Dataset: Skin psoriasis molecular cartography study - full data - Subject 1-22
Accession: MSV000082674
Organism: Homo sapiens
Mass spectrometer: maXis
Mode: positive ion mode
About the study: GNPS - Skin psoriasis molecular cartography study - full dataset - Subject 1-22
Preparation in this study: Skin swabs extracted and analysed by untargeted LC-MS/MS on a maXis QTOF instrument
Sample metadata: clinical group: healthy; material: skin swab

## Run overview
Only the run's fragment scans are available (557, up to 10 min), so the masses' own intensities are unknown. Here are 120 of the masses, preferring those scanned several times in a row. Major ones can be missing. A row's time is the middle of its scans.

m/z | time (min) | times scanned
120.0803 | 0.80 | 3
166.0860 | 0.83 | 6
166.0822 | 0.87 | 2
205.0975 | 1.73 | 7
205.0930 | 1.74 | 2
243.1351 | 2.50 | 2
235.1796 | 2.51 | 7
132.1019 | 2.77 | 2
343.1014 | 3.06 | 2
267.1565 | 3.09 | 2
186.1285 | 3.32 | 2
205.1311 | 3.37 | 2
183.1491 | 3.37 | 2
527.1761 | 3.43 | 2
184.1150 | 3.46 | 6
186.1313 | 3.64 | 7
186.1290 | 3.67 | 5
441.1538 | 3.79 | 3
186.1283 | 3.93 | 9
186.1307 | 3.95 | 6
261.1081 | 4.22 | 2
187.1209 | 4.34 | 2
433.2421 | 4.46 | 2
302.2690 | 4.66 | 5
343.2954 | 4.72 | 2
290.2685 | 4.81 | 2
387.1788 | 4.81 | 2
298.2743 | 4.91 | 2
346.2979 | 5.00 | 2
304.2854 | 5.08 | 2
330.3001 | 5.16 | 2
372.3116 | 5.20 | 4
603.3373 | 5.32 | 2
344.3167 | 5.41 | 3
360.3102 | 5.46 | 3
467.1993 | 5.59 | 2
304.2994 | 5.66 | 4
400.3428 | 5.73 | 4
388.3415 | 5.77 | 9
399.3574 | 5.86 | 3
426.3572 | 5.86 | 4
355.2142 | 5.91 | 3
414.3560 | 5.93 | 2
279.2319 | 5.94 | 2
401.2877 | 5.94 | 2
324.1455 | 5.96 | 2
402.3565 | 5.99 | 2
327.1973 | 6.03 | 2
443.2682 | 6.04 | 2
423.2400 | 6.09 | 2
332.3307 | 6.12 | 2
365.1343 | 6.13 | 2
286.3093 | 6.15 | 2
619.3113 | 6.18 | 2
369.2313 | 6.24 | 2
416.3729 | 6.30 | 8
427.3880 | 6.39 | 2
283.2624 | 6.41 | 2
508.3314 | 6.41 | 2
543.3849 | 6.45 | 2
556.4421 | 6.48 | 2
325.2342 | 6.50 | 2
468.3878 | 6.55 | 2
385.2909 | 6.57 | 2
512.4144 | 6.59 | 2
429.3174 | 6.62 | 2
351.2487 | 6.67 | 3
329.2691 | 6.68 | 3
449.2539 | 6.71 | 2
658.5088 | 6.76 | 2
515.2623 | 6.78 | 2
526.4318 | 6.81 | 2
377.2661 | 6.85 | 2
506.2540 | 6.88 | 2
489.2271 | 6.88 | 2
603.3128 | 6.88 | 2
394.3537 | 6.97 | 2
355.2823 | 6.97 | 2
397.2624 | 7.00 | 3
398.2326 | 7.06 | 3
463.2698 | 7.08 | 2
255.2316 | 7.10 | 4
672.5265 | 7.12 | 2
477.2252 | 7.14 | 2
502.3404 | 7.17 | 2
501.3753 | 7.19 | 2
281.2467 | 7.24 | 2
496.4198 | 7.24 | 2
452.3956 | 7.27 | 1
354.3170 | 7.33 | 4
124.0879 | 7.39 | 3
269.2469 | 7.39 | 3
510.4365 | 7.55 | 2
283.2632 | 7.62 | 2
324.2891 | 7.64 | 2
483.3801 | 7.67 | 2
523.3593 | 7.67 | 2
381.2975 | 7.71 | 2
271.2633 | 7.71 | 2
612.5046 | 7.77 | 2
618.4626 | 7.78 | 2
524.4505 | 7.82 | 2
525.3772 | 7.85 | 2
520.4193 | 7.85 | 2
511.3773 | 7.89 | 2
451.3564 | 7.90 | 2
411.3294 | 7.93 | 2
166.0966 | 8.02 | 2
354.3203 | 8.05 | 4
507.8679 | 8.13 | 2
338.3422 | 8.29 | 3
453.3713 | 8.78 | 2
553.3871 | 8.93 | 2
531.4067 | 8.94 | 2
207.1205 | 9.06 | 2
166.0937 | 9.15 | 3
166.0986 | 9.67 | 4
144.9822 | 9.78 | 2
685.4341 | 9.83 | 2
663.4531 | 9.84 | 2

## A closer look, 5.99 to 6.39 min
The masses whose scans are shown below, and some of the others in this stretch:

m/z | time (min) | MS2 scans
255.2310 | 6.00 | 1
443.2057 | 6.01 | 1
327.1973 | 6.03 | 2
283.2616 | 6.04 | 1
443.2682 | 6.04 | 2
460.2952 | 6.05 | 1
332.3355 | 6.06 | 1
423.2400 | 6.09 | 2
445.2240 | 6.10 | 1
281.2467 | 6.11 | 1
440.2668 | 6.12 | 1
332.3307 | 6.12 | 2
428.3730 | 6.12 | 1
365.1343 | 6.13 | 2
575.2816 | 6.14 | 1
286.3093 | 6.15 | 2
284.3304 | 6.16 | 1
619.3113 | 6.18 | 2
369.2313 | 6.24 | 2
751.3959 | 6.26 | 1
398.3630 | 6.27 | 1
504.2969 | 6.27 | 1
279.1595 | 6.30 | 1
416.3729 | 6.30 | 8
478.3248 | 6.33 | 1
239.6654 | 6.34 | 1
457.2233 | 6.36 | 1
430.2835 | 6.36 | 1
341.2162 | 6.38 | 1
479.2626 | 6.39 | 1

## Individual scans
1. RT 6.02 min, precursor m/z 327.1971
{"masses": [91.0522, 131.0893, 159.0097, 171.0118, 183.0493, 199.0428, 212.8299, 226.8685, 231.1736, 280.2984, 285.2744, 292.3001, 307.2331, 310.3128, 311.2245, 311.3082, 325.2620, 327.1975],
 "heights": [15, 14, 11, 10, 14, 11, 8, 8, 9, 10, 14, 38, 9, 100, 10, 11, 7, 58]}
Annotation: Ion formula probably C18H31O3S+. This scan alone may not settle the call. Some main peaks are unassigned, so the spectrum may be mixed.

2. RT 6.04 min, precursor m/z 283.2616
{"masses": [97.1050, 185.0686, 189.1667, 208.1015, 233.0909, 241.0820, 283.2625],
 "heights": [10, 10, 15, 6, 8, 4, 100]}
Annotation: Ion formula probably C18H35O2+. May be an in-source fragment.

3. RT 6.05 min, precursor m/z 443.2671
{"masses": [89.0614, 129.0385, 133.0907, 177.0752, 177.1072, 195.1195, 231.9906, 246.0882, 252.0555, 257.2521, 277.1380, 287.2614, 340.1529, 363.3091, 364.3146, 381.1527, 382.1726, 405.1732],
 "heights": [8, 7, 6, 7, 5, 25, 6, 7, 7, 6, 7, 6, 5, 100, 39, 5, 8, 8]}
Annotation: Tentatively CCCCCCCCCCCCOCCOCCOCCOCCOS(=O)(=O)O or a related isomer (C20H42O8S, [M+H]+). This scan alone may not settle the call.
Annotated peaks: 363.3091 C20H43O5+ (SO3 lost) | 195.1195 C12H19S+ | 177.0752 C7H13O5+

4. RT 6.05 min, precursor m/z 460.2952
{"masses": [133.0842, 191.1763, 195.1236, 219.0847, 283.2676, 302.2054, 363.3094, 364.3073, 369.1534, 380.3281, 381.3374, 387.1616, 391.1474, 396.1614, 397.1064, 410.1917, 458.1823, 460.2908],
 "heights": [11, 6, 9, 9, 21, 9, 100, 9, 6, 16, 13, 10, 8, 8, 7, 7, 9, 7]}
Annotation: Comes out with scan 3, and the two masses fit one molecule, C20H42O8S, as [M+H]+ there and [M+NH4]+ here. Tentatively CCCCCCCCCCCCOCCOCCOCCOCCOS(=O)(=O)O or a related isomer (C20H42O8S, [M+NH4]+). This scan alone may not settle the call.
Annotated peaks: 460.2908 C20H46NO8S+ (precursor) | 364.3073 C19H42NO5+ (CH4O3S lost) | 363.3094 C20H43O5+ (H3NO3S lost) | 195.1236 C8H19O5+

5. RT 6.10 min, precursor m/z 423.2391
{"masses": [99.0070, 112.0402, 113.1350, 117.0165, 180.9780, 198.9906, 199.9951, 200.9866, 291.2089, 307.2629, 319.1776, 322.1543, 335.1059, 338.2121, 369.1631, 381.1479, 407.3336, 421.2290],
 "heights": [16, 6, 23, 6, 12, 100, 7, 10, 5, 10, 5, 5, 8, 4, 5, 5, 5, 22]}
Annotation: Tentatively Docusate, CCCCC(CC)COC(=O)CC(C(=O)OCC(CC)CCCC)S(=O)(=O)O (C20H38O7S, [M+H]+). This scan alone may not settle the call.
Possible structures for C20H38O7S [M+H]+ (probability): Docusate, CCCCC(CC)COC(=O)CC(C(=O)OCC(CC)CCCC)S(=O)(=O)O 54% | 1,4-dioctoxy-1,4-dioxobutane-2-sulfonic acid, CCCCCCCCOC(=O)CC(C(=O)OCCCCCCCC)S(=O)(=O)O 5% | none of these 41%
Annotated peaks: 198.9906 C4H7O7S+ | 99.0070 C4H3O3+

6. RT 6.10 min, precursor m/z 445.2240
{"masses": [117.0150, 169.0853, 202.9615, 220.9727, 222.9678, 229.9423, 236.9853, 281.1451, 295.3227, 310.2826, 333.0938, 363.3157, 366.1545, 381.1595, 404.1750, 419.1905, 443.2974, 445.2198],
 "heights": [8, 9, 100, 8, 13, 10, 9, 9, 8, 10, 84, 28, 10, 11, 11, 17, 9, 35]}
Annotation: Elutes with scan 5, and together they fit one molecule, C20H38O7S, as [M+H]+ there and [M+Na]+ here. Tentatively Docusate, CCCCC(CC)COC(=O)CC(C(=O)OCC(CC)CCCC)S(=O)(=O)O or a related isomer (C20H38O7S, [M+Na]+). Some main peaks are unassigned, so the spectrum may be mixed.

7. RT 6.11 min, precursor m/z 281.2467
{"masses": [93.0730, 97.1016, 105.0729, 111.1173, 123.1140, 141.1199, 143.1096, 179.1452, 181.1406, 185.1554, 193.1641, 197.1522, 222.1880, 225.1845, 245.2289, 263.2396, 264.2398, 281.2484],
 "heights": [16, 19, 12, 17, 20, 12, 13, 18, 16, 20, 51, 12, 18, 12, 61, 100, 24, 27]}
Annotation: Ion C18H33O2+, likely [M+H]+ of C18H32O2; structure open.

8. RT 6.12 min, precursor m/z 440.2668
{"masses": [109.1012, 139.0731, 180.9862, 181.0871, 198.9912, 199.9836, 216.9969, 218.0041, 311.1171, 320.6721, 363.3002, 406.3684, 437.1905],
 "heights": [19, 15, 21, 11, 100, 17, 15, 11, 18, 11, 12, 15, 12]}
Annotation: Ion formula probably C20H42NO7S+. This ion alone may not settle the call.
Annotated peaks: 311.1171 C12H23O7S+ | 198.9912 C4H7O7S+ | 181.0871 C10H13O3+ | 109.1012 C8H13+

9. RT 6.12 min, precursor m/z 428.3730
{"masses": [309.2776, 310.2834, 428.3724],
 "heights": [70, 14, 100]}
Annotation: The ion is C25H50NO4+. This scan alone may not settle the call.
Possible structures for C25H50NO4 [M]+ (probability): CCCCCCCCC=CCCCCCCCC(=O)OCC[N+](C)(CCO)CCO 10% | CCCCCCCCCCCCCCCC(CC(=O)OCC[N+](C)(C)C)OC(C)=O (in silico) 5% | none of these 85%
Annotated peaks: 428.3724 C25H50NO4+ (precursor) | 309.2776 C20H37O2+

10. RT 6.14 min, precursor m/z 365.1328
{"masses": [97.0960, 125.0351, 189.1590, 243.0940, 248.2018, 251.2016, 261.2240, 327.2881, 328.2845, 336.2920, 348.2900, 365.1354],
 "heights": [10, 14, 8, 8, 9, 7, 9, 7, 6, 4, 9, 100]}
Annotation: Ion formula probably C20H22NaO5+. This scan alone may not settle the call.

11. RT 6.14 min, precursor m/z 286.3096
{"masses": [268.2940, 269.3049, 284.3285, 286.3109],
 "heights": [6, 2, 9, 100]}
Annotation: The ion is C18H40NO+. This scan alone may not settle the call.

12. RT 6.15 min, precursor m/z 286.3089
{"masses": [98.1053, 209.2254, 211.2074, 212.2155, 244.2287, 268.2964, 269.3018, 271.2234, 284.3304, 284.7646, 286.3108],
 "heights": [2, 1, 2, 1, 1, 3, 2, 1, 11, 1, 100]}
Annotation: Ion formula probably C18H40NO+. This scan alone may not settle the call.

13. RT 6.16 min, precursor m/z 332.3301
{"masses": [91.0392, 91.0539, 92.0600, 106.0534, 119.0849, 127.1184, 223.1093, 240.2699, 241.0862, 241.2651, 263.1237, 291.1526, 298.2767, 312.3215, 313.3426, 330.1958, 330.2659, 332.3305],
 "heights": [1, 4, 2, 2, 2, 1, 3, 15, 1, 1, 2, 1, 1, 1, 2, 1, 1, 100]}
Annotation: [M]+ of C23H42N: Benzyl-dimethyl-tetradecylammonium, CCCCCCCCCCCCCC[N+](C)(C)Cc1ccccc1, or an isomer much like it.
Possible structures (probability): Benzyl-dimethyl-tetradecylammonium, CCCCCCCCCCCCCC[N+](C)(C)Cc1ccccc1 as [M]+ 43% | Piptamine(antibiotic), CCCCCCCCCCCCCCCN(C)Cc1ccccc1 as [M+H]+ 3% | none of these 54%
Annotated peaks: 332.3305 C23H42N+ (precursor) | 240.2699 C16H34N+ (C7H8 lost) | 119.0849 C9H11+ | 91.0539 C7H7+

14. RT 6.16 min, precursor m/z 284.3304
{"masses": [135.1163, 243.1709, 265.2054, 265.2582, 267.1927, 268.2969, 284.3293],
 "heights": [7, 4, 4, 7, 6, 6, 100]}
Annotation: Ion formula probably C19H42N+.

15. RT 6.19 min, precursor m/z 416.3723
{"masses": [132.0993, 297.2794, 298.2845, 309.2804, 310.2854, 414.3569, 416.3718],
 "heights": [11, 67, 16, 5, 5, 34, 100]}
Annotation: Ion formula probably C24H50NO4+. This scan alone may not settle the call.
Annotated peaks: 416.3718 C24H50NO4+ (precursor) | 297.2794 C19H37O2+

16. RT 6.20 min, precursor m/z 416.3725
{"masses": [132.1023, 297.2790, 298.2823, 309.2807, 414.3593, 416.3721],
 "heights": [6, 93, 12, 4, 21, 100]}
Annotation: Ion formula probably C24H50NO4+. This scan alone may not settle the call.
Annotated peaks: 416.3721 C24H50NO4+ (precursor) | 297.2790 C19H37O2+ | 132.1023 C6H14NO2+

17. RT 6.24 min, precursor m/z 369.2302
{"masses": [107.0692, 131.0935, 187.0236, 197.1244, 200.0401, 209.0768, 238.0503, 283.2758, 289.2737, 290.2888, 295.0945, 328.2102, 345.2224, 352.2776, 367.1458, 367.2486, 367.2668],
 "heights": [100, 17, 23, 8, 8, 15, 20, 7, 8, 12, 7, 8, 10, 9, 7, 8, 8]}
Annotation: Ion C17H37O6S+, likely [M+H]+ of C17H36O6S; structure open. This scan alone may not settle the call.
Possible structures for C17H36O6S [M+H]+ (probability): 2-(2-tridecoxyethoxy)ethyl hydrogen sulfate, CCCCCCCCCCCCCOCCOCCOS(=O)(=O)O 33% | 2-(2-tridecan-2-yloxyethoxy)ethyl hydrogen sulfate, CCCCCCCCCCCC(C)OCCOCCOS(=O)(=O)O 9% | none of these 58%
Annotated peaks: 289.2737 C17H37O3+ (SO3 lost) | 107.0692 C4H11O3+

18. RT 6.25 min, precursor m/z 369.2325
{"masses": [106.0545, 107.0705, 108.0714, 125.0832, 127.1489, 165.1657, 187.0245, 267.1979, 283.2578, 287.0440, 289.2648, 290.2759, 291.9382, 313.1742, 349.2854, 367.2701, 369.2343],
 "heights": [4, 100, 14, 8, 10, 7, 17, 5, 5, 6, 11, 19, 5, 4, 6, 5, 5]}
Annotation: Ion C17H37O6S+, likely [M+H]+ of C17H36O6S; structure open. This scan alone may not settle the call.
Possible structures for C17H36O6S [M+H]+ (probability): 2-(2-tridecoxyethoxy)ethyl hydrogen sulfate, CCCCCCCCCCCCCOCCOCCOS(=O)(=O)O 33% | 2-(2-tridecan-2-yloxyethoxy)ethyl hydrogen sulfate, CCCCCCCCCCCC(C)OCCOCCOS(=O)(=O)O 9% | none of these 58%
Annotated peaks: 369.2343 C17H37O6S+ (precursor) | 127.1489 C9H19+ | 107.0705 C4H11O3+

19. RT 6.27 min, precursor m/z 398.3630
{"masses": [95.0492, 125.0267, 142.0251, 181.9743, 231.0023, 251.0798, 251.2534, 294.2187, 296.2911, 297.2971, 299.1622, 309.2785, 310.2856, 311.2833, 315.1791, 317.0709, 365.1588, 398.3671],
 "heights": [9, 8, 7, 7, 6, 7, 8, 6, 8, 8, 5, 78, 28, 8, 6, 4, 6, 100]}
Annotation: Tentative formulas, best first: C24H48NO3+, score 0.55. The first would be C24H47NO3 as [M+H]+. If C24H48NO3+: peaks explained: 309.2785 C20H37O2+, 95.0492 C6H7O+. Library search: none.

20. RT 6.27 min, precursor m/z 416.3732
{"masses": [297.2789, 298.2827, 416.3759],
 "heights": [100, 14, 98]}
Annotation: Ion formula probably C24H50NO4+.
Possible structures for C24H50NO4 [M]+ (probability): CCCCCCCCCCCCCCCCC(=O)OCC[N+](C)(CCO)CCO (in silico) 11% | none of these 89%
Annotated peaks: 416.3759 C24H50NO4+ (precursor) | 297.2789 C19H37O2+

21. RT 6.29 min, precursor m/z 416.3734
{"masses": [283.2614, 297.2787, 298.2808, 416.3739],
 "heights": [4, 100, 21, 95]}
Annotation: Ion formula probably C24H50NO4+.
Possible structures for C24H50NO4 [M]+ (probability): CCCCCCCCCCCCCCCCC(=O)OCC[N+](C)(CCO)CCO (in silico) 11% | none of these 89%
Annotated peaks: 416.3739 C24H50NO4+ (precursor) | 297.2787 C19H37O2+ | 283.2614 C18H35O2+

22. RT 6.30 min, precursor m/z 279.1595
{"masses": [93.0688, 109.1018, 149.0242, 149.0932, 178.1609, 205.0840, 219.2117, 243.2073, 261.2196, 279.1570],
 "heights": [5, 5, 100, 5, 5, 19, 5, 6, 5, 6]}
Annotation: Ion C16H23O4+, likely [M+H]+ of C16H22O4; structure open.
Possible structures for C16H22O4 [M+H]+ (probability): Dibutyl phthalate, CCCCOC(=O)c1ccccc1C(=O)OCCCC 25% | Diisobutyl phthalate, CC(C)COC(=O)c1ccccc1C(=O)OCC(C)C 5% | Butyl isobutyl phthalate, CCCCOC(=O)c1ccccc1C(=O)OCC(C)C 5% | Octyl hydrogen phthalate, CCCCCCCCOC(=O)c1ccccc1C(=O)O 4% | none of these 61%
Annotated peaks: 279.1570 C16H23O4+ (precursor) | 149.0242 C8H5O3+ | 109.1018 C8H13+ | 93.0688 C7H9+

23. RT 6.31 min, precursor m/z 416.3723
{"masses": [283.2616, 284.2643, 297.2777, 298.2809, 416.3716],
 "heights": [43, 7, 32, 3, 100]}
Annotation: Ion formula probably C24H50NO4+.
Annotated peaks: 416.3716 C24H50NO4+ (precursor) | 297.2777 C19H37O2+ | 283.2616 C18H35O2+

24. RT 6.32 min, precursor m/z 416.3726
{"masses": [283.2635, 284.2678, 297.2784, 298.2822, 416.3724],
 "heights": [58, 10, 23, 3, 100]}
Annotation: Ion formula probably C24H50NO4+.
Annotated peaks: 416.3724 C24H50NO4+ (precursor) | 297.2784 C19H37O2+ | 283.2635 C18H35O2+

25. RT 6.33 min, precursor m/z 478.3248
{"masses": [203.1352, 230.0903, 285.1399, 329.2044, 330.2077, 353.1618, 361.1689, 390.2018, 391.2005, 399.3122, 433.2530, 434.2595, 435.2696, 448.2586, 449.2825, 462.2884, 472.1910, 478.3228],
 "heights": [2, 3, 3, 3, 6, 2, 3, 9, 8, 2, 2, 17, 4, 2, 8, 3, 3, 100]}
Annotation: Ion formula probably C33H40N3+. This scan alone may not settle the call.

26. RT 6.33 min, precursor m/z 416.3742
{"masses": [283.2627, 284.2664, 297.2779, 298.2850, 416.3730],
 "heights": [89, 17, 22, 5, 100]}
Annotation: Ion formula probably C24H50NO4+.
Annotated peaks: 416.3730 C24H50NO4+ (precursor) | 297.2779 C19H37O2+ | 283.2627 C18H35O2+

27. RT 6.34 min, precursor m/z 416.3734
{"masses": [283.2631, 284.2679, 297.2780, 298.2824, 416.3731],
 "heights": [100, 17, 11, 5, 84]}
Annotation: Ion formula probably C24H50NO4+.
Annotated peaks: 416.3731 C24H50NO4+ (precursor) | 297.2780 C19H37O2+ | 283.2631 C18H35O2+

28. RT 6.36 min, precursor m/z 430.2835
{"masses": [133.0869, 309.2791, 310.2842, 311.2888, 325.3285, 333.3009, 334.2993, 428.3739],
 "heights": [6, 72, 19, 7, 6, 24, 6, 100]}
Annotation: Ion formula probably C19H44NO7S+. This ion alone may not settle the call.

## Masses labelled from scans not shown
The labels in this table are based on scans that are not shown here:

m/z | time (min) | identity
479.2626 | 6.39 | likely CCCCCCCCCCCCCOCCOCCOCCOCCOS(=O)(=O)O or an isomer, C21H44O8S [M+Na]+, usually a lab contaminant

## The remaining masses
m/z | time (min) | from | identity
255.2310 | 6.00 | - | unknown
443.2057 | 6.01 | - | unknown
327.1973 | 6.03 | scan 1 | tentatively C18H31O3S+ (the spectrum may be mixed)
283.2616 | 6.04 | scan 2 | tentatively C18H35O2+
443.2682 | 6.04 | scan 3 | tentatively CCCCCCCCCCCCOCCOCCOCCOCCOS(=O)(=O)O or an isomer, C20H42O8S [M+H]+, usually a lab contaminant
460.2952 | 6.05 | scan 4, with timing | probably [M+NH4]+ of the molecule that gives 443.2682 (tentatively CCCCCCCCCCCCOCCOCCOCCOCCOS(=O)(=O)O or an isomer), usually a lab contaminant
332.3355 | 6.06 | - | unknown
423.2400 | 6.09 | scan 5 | tentatively Docusate, C20H38O7S [M+H]+, usually a lab contaminant
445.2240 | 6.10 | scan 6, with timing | probably [M+Na]+ of the molecule that gives 423.2400 (tentatively Docusate), usually a lab contaminant
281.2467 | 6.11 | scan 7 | probably C18H32O2 [M+H]+
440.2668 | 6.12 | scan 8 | tentatively C20H42NO7S+
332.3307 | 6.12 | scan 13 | Benzyl-dimethyl-tetradecylammonium or an isomer, C23H42N [M]+, usually a lab contaminant
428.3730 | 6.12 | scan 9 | probably C25H50NO4+
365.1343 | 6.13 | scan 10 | tentatively C20H22NaO5+
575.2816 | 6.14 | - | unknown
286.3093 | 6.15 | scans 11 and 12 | probably C18H40NO+
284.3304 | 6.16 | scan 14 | tentatively C19H42N+
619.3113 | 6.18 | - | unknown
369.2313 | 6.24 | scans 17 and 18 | probably C17H36O6S [M+H]+
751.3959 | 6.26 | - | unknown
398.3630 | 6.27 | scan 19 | unknown
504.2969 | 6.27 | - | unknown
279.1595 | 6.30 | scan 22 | probably C16H22O4 [M+H]+
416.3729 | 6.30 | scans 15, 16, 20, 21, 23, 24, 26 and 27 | tentatively C24H50NO4+
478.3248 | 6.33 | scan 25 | tentatively C33H40N3+
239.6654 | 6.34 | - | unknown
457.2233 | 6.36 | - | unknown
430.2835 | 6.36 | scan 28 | tentatively C19H44NO7S+
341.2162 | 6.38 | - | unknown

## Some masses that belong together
- At 6.04 min, 2 masses probably come from one molecule, tentatively CCCCCCCCCCCCOCCOCCOCCOCCOS(=O)(=O)O or an isomer (C20H42O8S), usually a lab contaminant: 443.2682 [M+H]+ and 460.2952 [M+NH4]+.
- At 6.09 min, 2 masses probably come from one molecule, tentatively Docusate (C20H38O7S), usually a lab contaminant: 423.2400 [M+H]+ and 445.2240 [M+Na]+.